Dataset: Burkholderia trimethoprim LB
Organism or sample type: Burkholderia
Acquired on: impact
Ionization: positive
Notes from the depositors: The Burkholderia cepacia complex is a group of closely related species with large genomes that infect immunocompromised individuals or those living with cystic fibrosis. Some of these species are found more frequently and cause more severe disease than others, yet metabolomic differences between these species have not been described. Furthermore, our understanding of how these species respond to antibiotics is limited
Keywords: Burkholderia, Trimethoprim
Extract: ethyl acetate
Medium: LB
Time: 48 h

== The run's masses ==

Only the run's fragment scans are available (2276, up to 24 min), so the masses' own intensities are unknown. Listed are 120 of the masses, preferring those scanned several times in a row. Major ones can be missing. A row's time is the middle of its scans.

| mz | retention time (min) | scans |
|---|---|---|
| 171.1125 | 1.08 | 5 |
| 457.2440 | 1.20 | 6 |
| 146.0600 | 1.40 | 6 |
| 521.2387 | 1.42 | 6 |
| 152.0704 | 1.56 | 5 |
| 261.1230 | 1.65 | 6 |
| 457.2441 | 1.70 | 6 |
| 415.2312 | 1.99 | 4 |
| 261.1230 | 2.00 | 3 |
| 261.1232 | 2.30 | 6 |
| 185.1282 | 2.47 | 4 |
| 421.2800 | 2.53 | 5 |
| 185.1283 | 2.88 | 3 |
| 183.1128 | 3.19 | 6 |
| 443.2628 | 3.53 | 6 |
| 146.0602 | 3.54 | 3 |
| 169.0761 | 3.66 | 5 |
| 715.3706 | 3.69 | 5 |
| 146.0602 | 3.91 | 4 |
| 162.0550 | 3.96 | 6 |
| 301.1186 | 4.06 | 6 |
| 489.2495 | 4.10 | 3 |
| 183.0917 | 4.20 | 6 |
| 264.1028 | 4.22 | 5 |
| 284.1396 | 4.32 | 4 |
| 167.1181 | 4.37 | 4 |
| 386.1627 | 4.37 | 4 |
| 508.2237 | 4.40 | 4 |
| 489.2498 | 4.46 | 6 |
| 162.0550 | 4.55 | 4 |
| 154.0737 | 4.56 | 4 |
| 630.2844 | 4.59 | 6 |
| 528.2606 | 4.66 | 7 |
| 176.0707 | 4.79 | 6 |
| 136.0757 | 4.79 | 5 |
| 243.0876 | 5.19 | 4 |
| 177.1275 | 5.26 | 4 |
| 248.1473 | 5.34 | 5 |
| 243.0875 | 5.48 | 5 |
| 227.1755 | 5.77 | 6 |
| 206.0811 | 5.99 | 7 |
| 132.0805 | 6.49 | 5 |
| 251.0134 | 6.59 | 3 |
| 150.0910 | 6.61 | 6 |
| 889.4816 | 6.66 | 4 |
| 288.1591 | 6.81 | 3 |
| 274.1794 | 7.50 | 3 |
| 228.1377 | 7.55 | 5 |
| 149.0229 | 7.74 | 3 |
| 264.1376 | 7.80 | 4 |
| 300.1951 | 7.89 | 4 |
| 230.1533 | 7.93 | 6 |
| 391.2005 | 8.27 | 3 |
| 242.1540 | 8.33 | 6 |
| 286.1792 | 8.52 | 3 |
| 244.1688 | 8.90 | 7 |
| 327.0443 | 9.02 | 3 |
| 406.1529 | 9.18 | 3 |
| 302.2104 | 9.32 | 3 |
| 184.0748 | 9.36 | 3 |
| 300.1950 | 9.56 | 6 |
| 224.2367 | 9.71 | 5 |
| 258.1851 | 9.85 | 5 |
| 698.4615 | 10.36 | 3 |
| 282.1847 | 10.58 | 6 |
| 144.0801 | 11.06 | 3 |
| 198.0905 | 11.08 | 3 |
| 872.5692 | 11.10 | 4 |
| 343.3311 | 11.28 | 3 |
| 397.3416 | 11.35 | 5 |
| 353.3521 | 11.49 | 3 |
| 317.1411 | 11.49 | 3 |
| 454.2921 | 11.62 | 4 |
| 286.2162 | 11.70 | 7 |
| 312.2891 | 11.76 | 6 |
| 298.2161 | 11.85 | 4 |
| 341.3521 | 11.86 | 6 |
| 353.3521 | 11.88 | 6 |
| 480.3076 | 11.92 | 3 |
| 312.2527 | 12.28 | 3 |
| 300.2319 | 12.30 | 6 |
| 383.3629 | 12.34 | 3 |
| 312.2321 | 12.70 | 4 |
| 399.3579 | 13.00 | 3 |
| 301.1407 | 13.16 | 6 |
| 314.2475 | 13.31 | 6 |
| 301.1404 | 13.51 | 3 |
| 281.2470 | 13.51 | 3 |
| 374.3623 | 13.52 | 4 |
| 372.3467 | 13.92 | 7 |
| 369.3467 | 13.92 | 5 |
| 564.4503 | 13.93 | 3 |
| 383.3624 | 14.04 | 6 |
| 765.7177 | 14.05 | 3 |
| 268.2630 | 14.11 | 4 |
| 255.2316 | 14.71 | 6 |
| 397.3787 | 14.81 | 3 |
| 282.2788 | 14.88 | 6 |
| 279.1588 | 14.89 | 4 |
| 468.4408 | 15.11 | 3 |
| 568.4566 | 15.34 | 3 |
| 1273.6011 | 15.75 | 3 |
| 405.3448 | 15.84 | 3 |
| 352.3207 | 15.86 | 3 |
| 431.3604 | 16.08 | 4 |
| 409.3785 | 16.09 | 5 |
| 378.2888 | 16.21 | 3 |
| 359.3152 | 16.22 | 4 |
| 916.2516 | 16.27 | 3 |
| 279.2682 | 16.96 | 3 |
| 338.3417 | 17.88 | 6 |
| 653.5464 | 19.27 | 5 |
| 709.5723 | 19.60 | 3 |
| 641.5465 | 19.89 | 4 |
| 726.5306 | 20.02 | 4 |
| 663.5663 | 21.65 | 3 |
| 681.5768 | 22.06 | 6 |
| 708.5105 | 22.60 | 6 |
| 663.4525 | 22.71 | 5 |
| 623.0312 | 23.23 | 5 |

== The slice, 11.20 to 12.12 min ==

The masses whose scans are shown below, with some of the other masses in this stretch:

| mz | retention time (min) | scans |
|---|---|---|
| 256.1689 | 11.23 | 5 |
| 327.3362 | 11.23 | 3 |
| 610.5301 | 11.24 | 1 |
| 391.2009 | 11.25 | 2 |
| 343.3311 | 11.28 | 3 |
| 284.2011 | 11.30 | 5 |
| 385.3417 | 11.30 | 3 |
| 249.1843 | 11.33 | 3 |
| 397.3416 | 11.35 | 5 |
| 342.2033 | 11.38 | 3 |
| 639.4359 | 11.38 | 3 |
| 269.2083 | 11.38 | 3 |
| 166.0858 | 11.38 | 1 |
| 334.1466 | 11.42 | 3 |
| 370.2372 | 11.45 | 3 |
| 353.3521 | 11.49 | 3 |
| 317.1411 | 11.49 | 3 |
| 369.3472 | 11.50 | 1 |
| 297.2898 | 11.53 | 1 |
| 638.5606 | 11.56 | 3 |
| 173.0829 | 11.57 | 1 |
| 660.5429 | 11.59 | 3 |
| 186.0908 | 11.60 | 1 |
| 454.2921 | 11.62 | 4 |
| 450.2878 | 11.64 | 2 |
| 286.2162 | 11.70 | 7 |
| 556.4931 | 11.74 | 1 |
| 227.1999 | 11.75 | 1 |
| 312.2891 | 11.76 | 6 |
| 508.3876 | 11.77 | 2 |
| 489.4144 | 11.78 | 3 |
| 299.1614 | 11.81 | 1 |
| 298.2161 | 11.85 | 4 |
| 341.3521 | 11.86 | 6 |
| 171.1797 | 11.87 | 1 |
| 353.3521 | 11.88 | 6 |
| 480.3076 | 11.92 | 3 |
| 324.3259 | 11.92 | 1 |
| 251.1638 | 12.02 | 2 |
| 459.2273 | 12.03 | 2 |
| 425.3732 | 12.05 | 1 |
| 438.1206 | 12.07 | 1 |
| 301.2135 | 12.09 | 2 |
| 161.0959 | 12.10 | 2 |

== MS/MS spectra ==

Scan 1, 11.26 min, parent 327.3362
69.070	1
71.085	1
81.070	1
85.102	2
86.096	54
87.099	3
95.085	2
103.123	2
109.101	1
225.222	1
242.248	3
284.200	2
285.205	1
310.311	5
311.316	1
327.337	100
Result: Ion formula C20H43N2O+; adduct and structure open. Estimated probability 1.00. Class: Fatty Acyls.
Peaks: 85.102 C6H13+ | 86.096 C5H12N+ | 95.085 C7H11+ | 103.123 C5H15N2+ | 242.248 C15H32NO+ loss of C5H11N | 310.311 C20H40NO+ loss of NH3 | 327.337 C20H43N2O+ precursor

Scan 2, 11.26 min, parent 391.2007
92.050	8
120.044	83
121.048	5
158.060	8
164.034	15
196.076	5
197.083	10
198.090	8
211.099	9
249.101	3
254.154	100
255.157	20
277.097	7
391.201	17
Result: Ion C24H27N2O3+, likely [M+H]+ of C24H26N2O3; structure open. Estimated probability 0.81.
Peaks: 92.050 C6H6N+ | 120.044 C7H6NO+ | 158.060 C10H8NO+ | 164.034 C8H6NO3+ | 196.076 C13H10NO+ | 198.090 C13H12NO+ | 254.154 C17H20NO+ | 277.097 C17H13N2O2+ | 391.201 C24H27N2O3+ precursor

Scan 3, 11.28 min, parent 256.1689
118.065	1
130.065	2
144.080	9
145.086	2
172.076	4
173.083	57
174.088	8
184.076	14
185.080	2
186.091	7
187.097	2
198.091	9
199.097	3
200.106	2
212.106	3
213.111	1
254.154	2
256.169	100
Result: Ion formula C17H22NO+; adduct and structure open. Estimated probability 1.00. Class: Quinolines and derivatives.
Peaks: 130.065 C9H8N+ | 144.080 C10H10N+ | 172.076 C11H10NO+ loss of C6H12 | 173.083 C11H11NO+• | 184.076 C12H10NO+ loss of C5H12 | 186.091 C12H12NO+ loss of C5H10 | 198.091 C13H12NO+ loss of C4H10 | 200.106 C13H14NO+ loss of C4H8 | 212.106 C14H14NO+ loss of C3H8 | 256.169 C17H22NO+ precursor

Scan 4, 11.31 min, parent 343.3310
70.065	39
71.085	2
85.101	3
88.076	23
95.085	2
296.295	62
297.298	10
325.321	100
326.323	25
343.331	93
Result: Ion C20H43N2O2+, likely [M+H]+ of C20H42N2O2; structure open. Estimated probability 0.94.
Peaks: 70.065 C4H8N+ | 88.076 C4H10NO+ | 296.295 C19H38NO+ loss of CH5NO | 325.321 C20H41N2O+ loss of H2O | 343.331 C20H43N2O2+ precursor

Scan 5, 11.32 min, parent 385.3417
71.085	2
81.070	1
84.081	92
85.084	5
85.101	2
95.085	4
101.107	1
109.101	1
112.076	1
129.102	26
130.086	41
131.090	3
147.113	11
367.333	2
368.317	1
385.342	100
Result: C22H44N2O3, seen as [M+H]+. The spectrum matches Lys-C16:0, CCCCCCCCCCCCCCCC(=O)NC(CCCCN)C(=O)O (MSI level 2). The spectrum does not separate it from CCCCCCCCCCCCCCCC(=O)NCCCCC(N)C(=O)O.
Peaks: 71.085 C5H11+ | 81.070 C6H9+ | 84.081 C5H10N+ | 85.101 C6H13+ | 95.085 C7H11+ | 101.107 C5H13N2+ | 109.101 C8H13+ | 112.076 C6H10NO+ | 129.102 C6H13N2O+ | 130.086 C6H12NO2+ | 147.113 C6H15N2O2+ | 367.333 C22H43N2O2+ loss of H2O | 368.317 C22H42NO3+ loss of NH3 | 385.342 C22H45N2O3+ precursor

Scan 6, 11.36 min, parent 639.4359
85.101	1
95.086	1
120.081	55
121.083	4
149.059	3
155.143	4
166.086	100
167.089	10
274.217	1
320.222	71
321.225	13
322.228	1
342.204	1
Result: Ion formula C38H59N2O6+; adduct and structure open. Estimated probability 0.97. Class: Carboxylic acids and derivatives.
Peaks: 120.081 C8H10N+ | 166.086 C9H12NO2+ | 320.222 C19H30NO3+

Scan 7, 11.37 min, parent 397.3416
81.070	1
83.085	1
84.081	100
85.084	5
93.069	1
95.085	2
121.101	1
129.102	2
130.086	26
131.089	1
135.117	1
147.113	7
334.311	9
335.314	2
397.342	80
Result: Probably FA 17:1 amide of lysine, C23H44N2O3, as [M+H]+. Estimated probability 0.78.
Peaks: 84.081 C5H10N+ | 130.086 C6H12NO2+ | 147.113 C6H15N2O2+ | 334.311 C22H40NO+ loss of CH5NO2 | 397.342 C23H45N2O3+ precursor

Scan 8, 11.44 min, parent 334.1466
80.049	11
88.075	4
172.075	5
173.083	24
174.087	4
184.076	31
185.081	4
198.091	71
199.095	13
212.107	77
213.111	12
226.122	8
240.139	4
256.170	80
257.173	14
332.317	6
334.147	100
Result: Ranked ion formulas (unconfirmed): C18H24NO3S+, score 0.64. Top candidate: [M+H]+ of C18H23NO3S. Assuming C18H24NO3S+: fragments: 256.170 C17H22NO+, 240.139 C16H18NO+, 226.122 C15H16NO+, 212.107 C14H14NO+, 198.091 C13H12NO+, 184.076 C12H10NO+, 172.075 C11H10NO+, 88.075 C4H10NO+, 80.049 C5H6N+. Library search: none.

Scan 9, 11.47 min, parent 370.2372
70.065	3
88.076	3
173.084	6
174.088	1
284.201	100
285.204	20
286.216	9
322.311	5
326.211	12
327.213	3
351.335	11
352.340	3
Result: Ranked ion formulas (unconfirmed): C23H32NO3+, score 0.52. Top candidate: [M+H]+ of C23H31NO3. Assuming C23H32NO3+: fragments: 326.211 C21H28NO2+, 286.216 C19H28NO+, 284.201 C19H26NO+. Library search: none.

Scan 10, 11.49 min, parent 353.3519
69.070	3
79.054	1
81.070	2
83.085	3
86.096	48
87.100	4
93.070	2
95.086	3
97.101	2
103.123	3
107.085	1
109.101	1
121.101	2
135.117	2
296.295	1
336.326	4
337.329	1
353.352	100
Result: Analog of FA 17:1 amide of putrescine; mass difference +14.0157, +CH2. That gives C22H44N2O ([M+H]+). Reads as one more CH2 (methylated form or homolog). The formula is firmer than the structure.
Peaks: 69.070 C5H9+ | 79.054 C6H7+ | 81.070 C6H9+ | 83.085 C6H11+ | 86.096 C5H12N+ | 93.070 C7H9+ | 95.086 C7H11+ | 97.101 C7H13+ | 103.123 C5H15N2+ | 107.085 C8H11+ | 109.101 C8H13+ | 121.101 C9H13+ | 135.117 C10H15+ | 336.326 C22H42NO+ loss of NH3 | 353.352 C22H45N2O+ precursor

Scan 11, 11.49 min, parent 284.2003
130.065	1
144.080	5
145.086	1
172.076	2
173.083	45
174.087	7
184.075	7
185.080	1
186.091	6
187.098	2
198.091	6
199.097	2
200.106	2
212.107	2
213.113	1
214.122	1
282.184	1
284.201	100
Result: Ion formula C19H26NO+; adduct and structure open. Estimated probability 1.00.
Peaks: 144.080 C10H10N+ | 172.076 C11H10NO+ | 173.083 C11H11NO+• | 184.075 C12H10NO+ | 186.091 C12H12NO+ loss of C7H14 | 198.091 C13H12NO+ loss of C6H14 | 200.106 C13H14NO+ loss of C6H12 | 212.107 C14H14NO+ loss of C5H12 | 284.201 C19H26NO+ precursor

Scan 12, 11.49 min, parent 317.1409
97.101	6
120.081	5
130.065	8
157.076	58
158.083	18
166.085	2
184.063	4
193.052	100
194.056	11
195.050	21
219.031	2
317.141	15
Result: Ion C18H22ClN2O+, likely [M+H]+ of C18H21ClN2O; structure open. Estimated probability 0.97.
Peaks: 97.101 C7H13+ | 120.081 C8H10N+ | 130.065 C9H8N+ | 157.076 C10H9N2+ | 193.052 C10H10ClN2+ | 317.141 C18H22ClN2O+ precursor
Structure candidates for C18H21ClN2O [M+H]+, most likely first: Cc1cc(Cl)c(NC(=O)CC2CCCCC2)c2cccnc12 (in silico) 14% | other 86%

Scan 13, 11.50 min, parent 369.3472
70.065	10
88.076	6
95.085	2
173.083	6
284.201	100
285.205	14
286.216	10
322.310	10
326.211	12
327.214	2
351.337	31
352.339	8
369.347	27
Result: Ion formula C22H45N2O2+; adduct and structure open. A better scan would help confirm this. Some main peaks are unassigned, so the spectrum may be mixed.

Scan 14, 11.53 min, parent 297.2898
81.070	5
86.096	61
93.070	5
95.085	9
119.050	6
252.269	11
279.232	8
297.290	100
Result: Ion C18H37N2O+, likely [M+H]+ of C18H36N2O; structure open. Estimated probability 0.88.
Peaks: 81.070 C6H9+ | 86.096 C5H12N+ | 93.070 C7H9+ | 95.085 C7H11+ | 252.269 C17H34N+ loss of CH3NO | 297.290 C18H37N2O+ precursor

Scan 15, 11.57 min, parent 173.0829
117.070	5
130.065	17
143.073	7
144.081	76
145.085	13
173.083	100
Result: Fragments with one fitting formula: 144.081 C10H10N+, 130.065 C9H8N+, 117.070 C9H9+. Commonly read as 130.065 (indole methylene), though other structures fit. No formula scored well. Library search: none.

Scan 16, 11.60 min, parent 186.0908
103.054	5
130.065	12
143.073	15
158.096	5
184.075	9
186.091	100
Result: Precursor ion composition C12H12NO+; no structure assigned.
Peaks: 103.054 C8H7+ loss of C4H5NO | 130.065 C9H8N+ loss of C3H4O | 143.073 C10H9N+• | 158.096 C11H12N+ loss of CO | 186.091 C12H12NO+ precursor

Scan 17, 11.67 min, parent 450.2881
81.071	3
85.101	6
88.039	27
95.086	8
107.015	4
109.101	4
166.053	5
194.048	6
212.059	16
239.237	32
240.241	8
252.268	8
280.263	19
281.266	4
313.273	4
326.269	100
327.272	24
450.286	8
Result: Ion formula probably C22H44NO6S+. Estimated probability 0.62.
Peaks: 85.101 C6H13+ | 88.039 C3H6NO2+ | 95.086 C7H11+ | 109.101 C8H13+ | 166.053 C5H12NO3S+ | 194.048 C6H12NO4S+ | 212.059 C6H14NO5S+ | 239.237 C16H31O+ | 252.268 C17H34N+ | 280.263 C18H34NO+ | 313.273 C19H37O3+ | 326.269 C19H36NO3+ | 450.286 C22H44NO6S+ precursor

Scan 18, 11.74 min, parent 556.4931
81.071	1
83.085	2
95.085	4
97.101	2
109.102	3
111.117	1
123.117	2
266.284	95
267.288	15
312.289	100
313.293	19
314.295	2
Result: Ion C33H66NO5+, likely [M+H]+ of C33H65NO5; structure open. Estimated probability 0.72.
Peaks: 266.284 C18H36N+ | 312.289 C19H38NO2+

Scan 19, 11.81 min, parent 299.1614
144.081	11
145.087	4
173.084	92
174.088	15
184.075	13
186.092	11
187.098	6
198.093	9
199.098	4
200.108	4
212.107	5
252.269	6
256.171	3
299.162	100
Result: No formula scored well. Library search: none.

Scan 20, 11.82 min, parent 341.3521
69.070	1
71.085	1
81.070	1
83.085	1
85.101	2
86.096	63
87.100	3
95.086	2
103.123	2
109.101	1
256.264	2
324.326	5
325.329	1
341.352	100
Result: Ion C21H45N2O+, likely [M+H]+ of C21H44N2O; structure open. Estimated probability 0.99.
Peaks: 86.096 C5H12N+ | 324.326 C21H42NO+ loss of NH3 | 341.352 C21H45N2O+ precursor
Structure candidates for C21H44N2O [M+H]+, most likely first: N-(5-aminopentyl)hexadecanamide, CCCCCCCCCCCCCCCC(=O)NCCCCCN (in silico) 11% | other 89%

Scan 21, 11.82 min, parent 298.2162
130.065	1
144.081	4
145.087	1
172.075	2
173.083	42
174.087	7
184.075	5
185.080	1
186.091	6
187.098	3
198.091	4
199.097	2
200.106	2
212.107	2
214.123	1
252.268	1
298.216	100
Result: Ion C20H28NO+, likely [M+H]+ of C20H27NO; structure open. Estimated probability 0.97.
Peaks: 144.081 C10H10N+ | 172.075 C11H10NO+ | 173.083 C11H11NO+• | 184.075 C12H10NO+ | 186.091 C12H12NO+ | 198.091 C13H12NO+ | 200.106 C13H14NO+ loss of C7H14 | 212.107 C14H14NO+ loss of C6H14 | 298.216 C20H28NO+ precursor
Structure candidates for C20H27NO [M+H]+, most likely first: 2-dec-2-enyl-3-methyl-1H-quinolin-4-one, CCCCCCCC=CCc1[nH]c2ccccc2c(=O)c1C (in silico) 8% | 3-ethyl-2-non-2-enyl-1H-quinolin-4-one, CCCCCCC=CCc1[nH]c2ccccc2c(=O)c1CC 7% | 1,3-dimethyl-2-[(E)-non-2-enyl]quinolin-4-one, CCCCCCC=CCc1c(C)c(=O)c2ccccc2n1C 4% | other 81%

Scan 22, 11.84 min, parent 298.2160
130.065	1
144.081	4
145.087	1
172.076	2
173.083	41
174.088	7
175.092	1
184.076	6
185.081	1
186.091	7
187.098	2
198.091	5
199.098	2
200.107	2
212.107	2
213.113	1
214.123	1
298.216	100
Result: Ion C20H28NO+, likely [M+H]+ of C20H27NO; structure open. Estimated probability 0.97.
Peaks: 144.081 C10H10N+ | 172.076 C11H10NO+ | 173.083 C11H11NO+• | 184.076 C12H10NO+ | 186.091 C12H12NO+ | 198.091 C13H12NO+ | 200.107 C13H14NO+ loss of C7H14 | 212.107 C14H14NO+ loss of C6H14 | 298.216 C20H28NO+ precursor
Structure candidates for C20H27NO [M+H]+, most likely first: 2-dec-2-enyl-3-methyl-1H-quinolin-4-one, CCCCCCCC=CCc1[nH]c2ccccc2c(=O)c1C (in silico) 8% | 3-ethyl-2-non-2-enyl-1H-quinolin-4-one, CCCCCCC=CCc1[nH]c2ccccc2c(=O)c1CC 7% | 1,3-dimethyl-2-[(E)-non-2-enyl]quinolin-4-one, CCCCCCC=CCc1c(C)c(=O)c2ccccc2n1C 4% | other 81%

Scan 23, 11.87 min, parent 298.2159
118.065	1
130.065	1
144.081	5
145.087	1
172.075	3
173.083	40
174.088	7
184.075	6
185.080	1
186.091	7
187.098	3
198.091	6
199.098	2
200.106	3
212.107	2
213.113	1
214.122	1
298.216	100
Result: Ion C20H28NO+, likely [M+H]+ of C20H27NO; structure open. Estimated probability 0.97.
Peaks: 144.081 C10H10N+ | 172.075 C11H10NO+ | 173.083 C11H11NO+• | 184.075 C12H10NO+ | 186.091 C12H12NO+ | 198.091 C13H12NO+ | 200.106 C13H14NO+ loss of C7H14 | 212.107 C14H14NO+ loss of C6H14 | 298.216 C20H28NO+ precursor
Structure candidates for C20H27NO [M+H]+, most likely first: 2-dec-2-enyl-3-methyl-1H-quinolin-4-one, CCCCCCCC=CCc1[nH]c2ccccc2c(=O)c1C (in silico) 8% | 3-ethyl-2-non-2-enyl-1H-quinolin-4-one, CCCCCCC=CCc1[nH]c2ccccc2c(=O)c1CC 7% | 1,3-dimethyl-2-[(E)-non-2-enyl]quinolin-4-one, CCCCCCC=CCc1c(C)c(=O)c2ccccc2n1C 4% | other 81%

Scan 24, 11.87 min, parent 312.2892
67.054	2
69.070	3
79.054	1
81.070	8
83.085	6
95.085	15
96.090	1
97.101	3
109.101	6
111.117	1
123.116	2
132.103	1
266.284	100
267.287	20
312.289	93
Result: Ion C19H38NO2+, likely [M+H]+ of C19H37NO2; structure open. Estimated probability 0.96.
Peaks: 81.070 C6H9+ | 83.085 C6H11+ | 95.085 C7H11+ | 109.101 C8H13+ | 266.284 C18H36N+ loss of CH2O2 | 312.289 C19H38NO2+ precursor

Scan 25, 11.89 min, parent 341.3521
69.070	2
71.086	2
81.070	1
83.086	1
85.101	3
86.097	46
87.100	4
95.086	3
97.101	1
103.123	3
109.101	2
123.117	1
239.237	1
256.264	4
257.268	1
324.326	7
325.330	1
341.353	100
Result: Ion C21H45N2O+, likely [M+H]+ of C21H44N2O; structure open. Estimated probability 0.99.
Peaks: 69.070 C5H9+ | 85.101 C6H13+ | 86.097 C5H12N+ | 95.086 C7H11+ | 103.123 C5H15N2+ | 256.264 C16H34NO+ loss of C5H11N | 324.326 C21H42NO+ loss of NH3 | 341.353 C21H45N2O+ precursor
Structure candidates for C21H44N2O [M+H]+, most likely first: N-(5-aminopentyl)hexadecanamide, CCCCCCCCCCCCCCCC(=O)NCCCCCN (in silico) 11% | other 89%

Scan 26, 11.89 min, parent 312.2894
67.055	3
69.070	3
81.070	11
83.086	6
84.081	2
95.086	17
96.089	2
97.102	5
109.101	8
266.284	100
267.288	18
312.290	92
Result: Ion C19H38NO2+, likely [M+H]+ of C19H37NO2; structure open. Estimated probability 0.96. Class: Carboxylic acids and derivatives.
Peaks: 81.070 C6H9+ | 83.086 C6H11+ | 95.086 C7H11+ | 97.102 C7H13+ | 109.101 C8H13+ | 266.284 C18H36N+ loss of CH2O2 | 312.290 C19H38NO2+ precursor

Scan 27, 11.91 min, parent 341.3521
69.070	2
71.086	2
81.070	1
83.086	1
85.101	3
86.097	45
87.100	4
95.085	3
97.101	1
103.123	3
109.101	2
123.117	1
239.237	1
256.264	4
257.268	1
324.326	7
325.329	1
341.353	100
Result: Ion C21H45N2O+, likely [M+H]+ of C21H44N2O; structure open. Estimated probability 0.99.
Peaks: 69.070 C5H9+ | 85.101 C6H13+ | 86.097 C5H12N+ | 95.085 C7H11+ | 103.123 C5H15N2+ | 256.264 C16H34NO+ loss of C5H11N | 324.326 C21H42NO+ loss of NH3 | 341.353 C21H45N2O+ precursor
Structure candidates for C21H44N2O [M+H]+, most likely first: N-(5-aminopentyl)hexadecanamide, CCCCCCCCCCCCCCCC(=O)NCCCCCN (in silico) 11% | other 89%

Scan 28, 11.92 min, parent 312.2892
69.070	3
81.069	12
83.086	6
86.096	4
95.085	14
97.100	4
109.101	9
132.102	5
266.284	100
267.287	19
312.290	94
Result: Ion C19H38NO2+, likely [M+H]+ of C19H37NO2; structure open. Estimated probability 0.96.
Peaks: 81.069 C6H9+ | 83.086 C6H11+ | 95.085 C7H11+ | 97.100 C7H13+ | 109.101 C8H13+ | 132.102 C6H14NO2+ | 266.284 C18H36N+ loss of CH2O2 | 312.290 C19H38NO2+ precursor

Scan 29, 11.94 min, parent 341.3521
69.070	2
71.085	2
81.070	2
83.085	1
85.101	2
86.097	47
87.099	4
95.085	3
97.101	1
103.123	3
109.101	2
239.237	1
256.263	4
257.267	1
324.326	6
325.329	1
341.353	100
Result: Ion C21H45N2O+, likely [M+H]+ of C21H44N2O; structure open. Estimated probability 0.99. Class: Fatty Acyls.
Peaks: 85.101 C6H13+ | 86.097 C5H12N+ | 95.085 C7H11+ | 103.123 C5H15N2+ | 256.263 C16H34NO+ loss of C5H11N | 324.326 C21H42NO+ loss of NH3 | 341.353 C21H45N2O+ precursor
Structure candidates for C21H44N2O [M+H]+, most likely first: N-(5-aminopentyl)hexadecanamide, CCCCCCCCCCCCCCCC(=O)NCCCCCN (in silico) 11% | other 89%

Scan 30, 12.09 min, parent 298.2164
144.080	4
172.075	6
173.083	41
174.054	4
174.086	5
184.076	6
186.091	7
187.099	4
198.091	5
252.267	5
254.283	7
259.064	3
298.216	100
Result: Ion C20H28NO+, likely [M+H]+ of C20H27NO; structure open. Estimated probability 0.94.
Peaks: 144.080 C10H10N+ | 172.075 C11H10NO+ | 173.083 C11H11NO+• | 184.076 C12H10NO+ | 186.091 C12H12NO+ | 187.099 C12H13NO+• | 198.091 C13H12NO+ | 298.216 C20H28NO+ precursor
Structure candidates for C20H27NO [M+H]+, most likely first: 2-dec-2-enyl-3-methyl-1H-quinolin-4-one, CCCCCCCC=CCc1[nH]c2ccccc2c(=O)c1C (in silico) 8% | 3-ethyl-2-non-2-enyl-1H-quinolin-4-one, CCCCCCC=CCc1[nH]c2ccccc2c(=O)c1CC 7% | 1,3-dimethyl-2-[(E)-non-2-enyl]quinolin-4-one, CCCCCCC=CCc1c(C)c(=O)c2ccccc2n1C 4% | other 81%

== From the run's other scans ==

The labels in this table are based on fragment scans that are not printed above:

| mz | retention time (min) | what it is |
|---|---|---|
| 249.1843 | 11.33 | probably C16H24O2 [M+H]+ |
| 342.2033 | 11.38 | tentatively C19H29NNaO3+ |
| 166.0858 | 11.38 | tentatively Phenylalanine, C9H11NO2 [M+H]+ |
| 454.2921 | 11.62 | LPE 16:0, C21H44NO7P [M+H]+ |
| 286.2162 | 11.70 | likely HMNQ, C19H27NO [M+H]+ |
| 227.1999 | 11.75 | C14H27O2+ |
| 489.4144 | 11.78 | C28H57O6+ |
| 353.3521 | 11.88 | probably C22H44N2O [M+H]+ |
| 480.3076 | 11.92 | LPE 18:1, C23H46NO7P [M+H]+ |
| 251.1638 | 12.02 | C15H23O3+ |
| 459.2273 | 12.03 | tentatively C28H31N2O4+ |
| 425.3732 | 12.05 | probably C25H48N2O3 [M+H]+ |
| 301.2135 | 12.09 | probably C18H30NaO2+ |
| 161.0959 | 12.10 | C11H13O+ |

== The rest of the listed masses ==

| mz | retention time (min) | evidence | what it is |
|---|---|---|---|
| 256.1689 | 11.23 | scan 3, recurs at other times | C17H22NO+ (perhaps background, or a peak's tail) |
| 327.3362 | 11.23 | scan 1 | C20H43N2O+ |
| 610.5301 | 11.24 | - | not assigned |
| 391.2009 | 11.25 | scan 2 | probably C24H26N2O3 [M+H]+ |
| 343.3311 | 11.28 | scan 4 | probably C20H42N2O2 [M+H]+ |
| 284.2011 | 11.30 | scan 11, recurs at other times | C19H26NO+ (perhaps background, or a peak's tail) |
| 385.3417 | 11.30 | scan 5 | putatively Lys-C16:0 or an isomer, C22H44N2O3 [M+H]+ |
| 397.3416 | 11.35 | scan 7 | likely FA 17:1 amide of lysine, C23H44N2O3 [M+H]+ |
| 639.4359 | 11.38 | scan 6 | C38H59N2O6+ |
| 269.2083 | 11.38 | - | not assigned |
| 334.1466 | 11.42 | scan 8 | not assigned |
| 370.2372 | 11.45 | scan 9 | not assigned |
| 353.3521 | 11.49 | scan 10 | probably C22H44N2O [M+H]+ |
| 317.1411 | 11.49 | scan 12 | probably C18H21ClN2O [M+H]+ |
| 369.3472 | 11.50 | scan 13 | probably C22H45N2O2+ (the spectrum may be mixed) |
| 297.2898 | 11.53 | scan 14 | probably C18H36N2O [M+H]+ |
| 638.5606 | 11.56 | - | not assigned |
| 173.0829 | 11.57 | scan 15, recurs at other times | not assigned (perhaps background, or a peak's tail) |
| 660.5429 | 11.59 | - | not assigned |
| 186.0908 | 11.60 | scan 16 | C12H12NO+ |
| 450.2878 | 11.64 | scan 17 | tentatively C22H44NO6S+ |
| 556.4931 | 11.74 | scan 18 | probably C33H65NO5 [M+H]+ |
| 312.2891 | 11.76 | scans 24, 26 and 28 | probably C19H37NO2 [M+H]+ |
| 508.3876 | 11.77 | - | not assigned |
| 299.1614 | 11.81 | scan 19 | not assigned |
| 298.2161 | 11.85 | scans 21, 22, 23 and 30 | probably C20H27NO [M+H]+ |
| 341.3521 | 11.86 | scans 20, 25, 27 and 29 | probably C21H44N2O [M+H]+ |
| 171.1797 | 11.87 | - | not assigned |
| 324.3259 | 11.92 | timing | probably [M+H-NH3]+ of the molecule that gives 341.3521 (C21H44N2O) |
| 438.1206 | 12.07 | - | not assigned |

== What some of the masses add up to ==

- At 11.86 min, 2 masses probably come from one molecule, C21H44N2O: 341.3521 [M+H]+ and 324.3259 [M+H-NH3]+.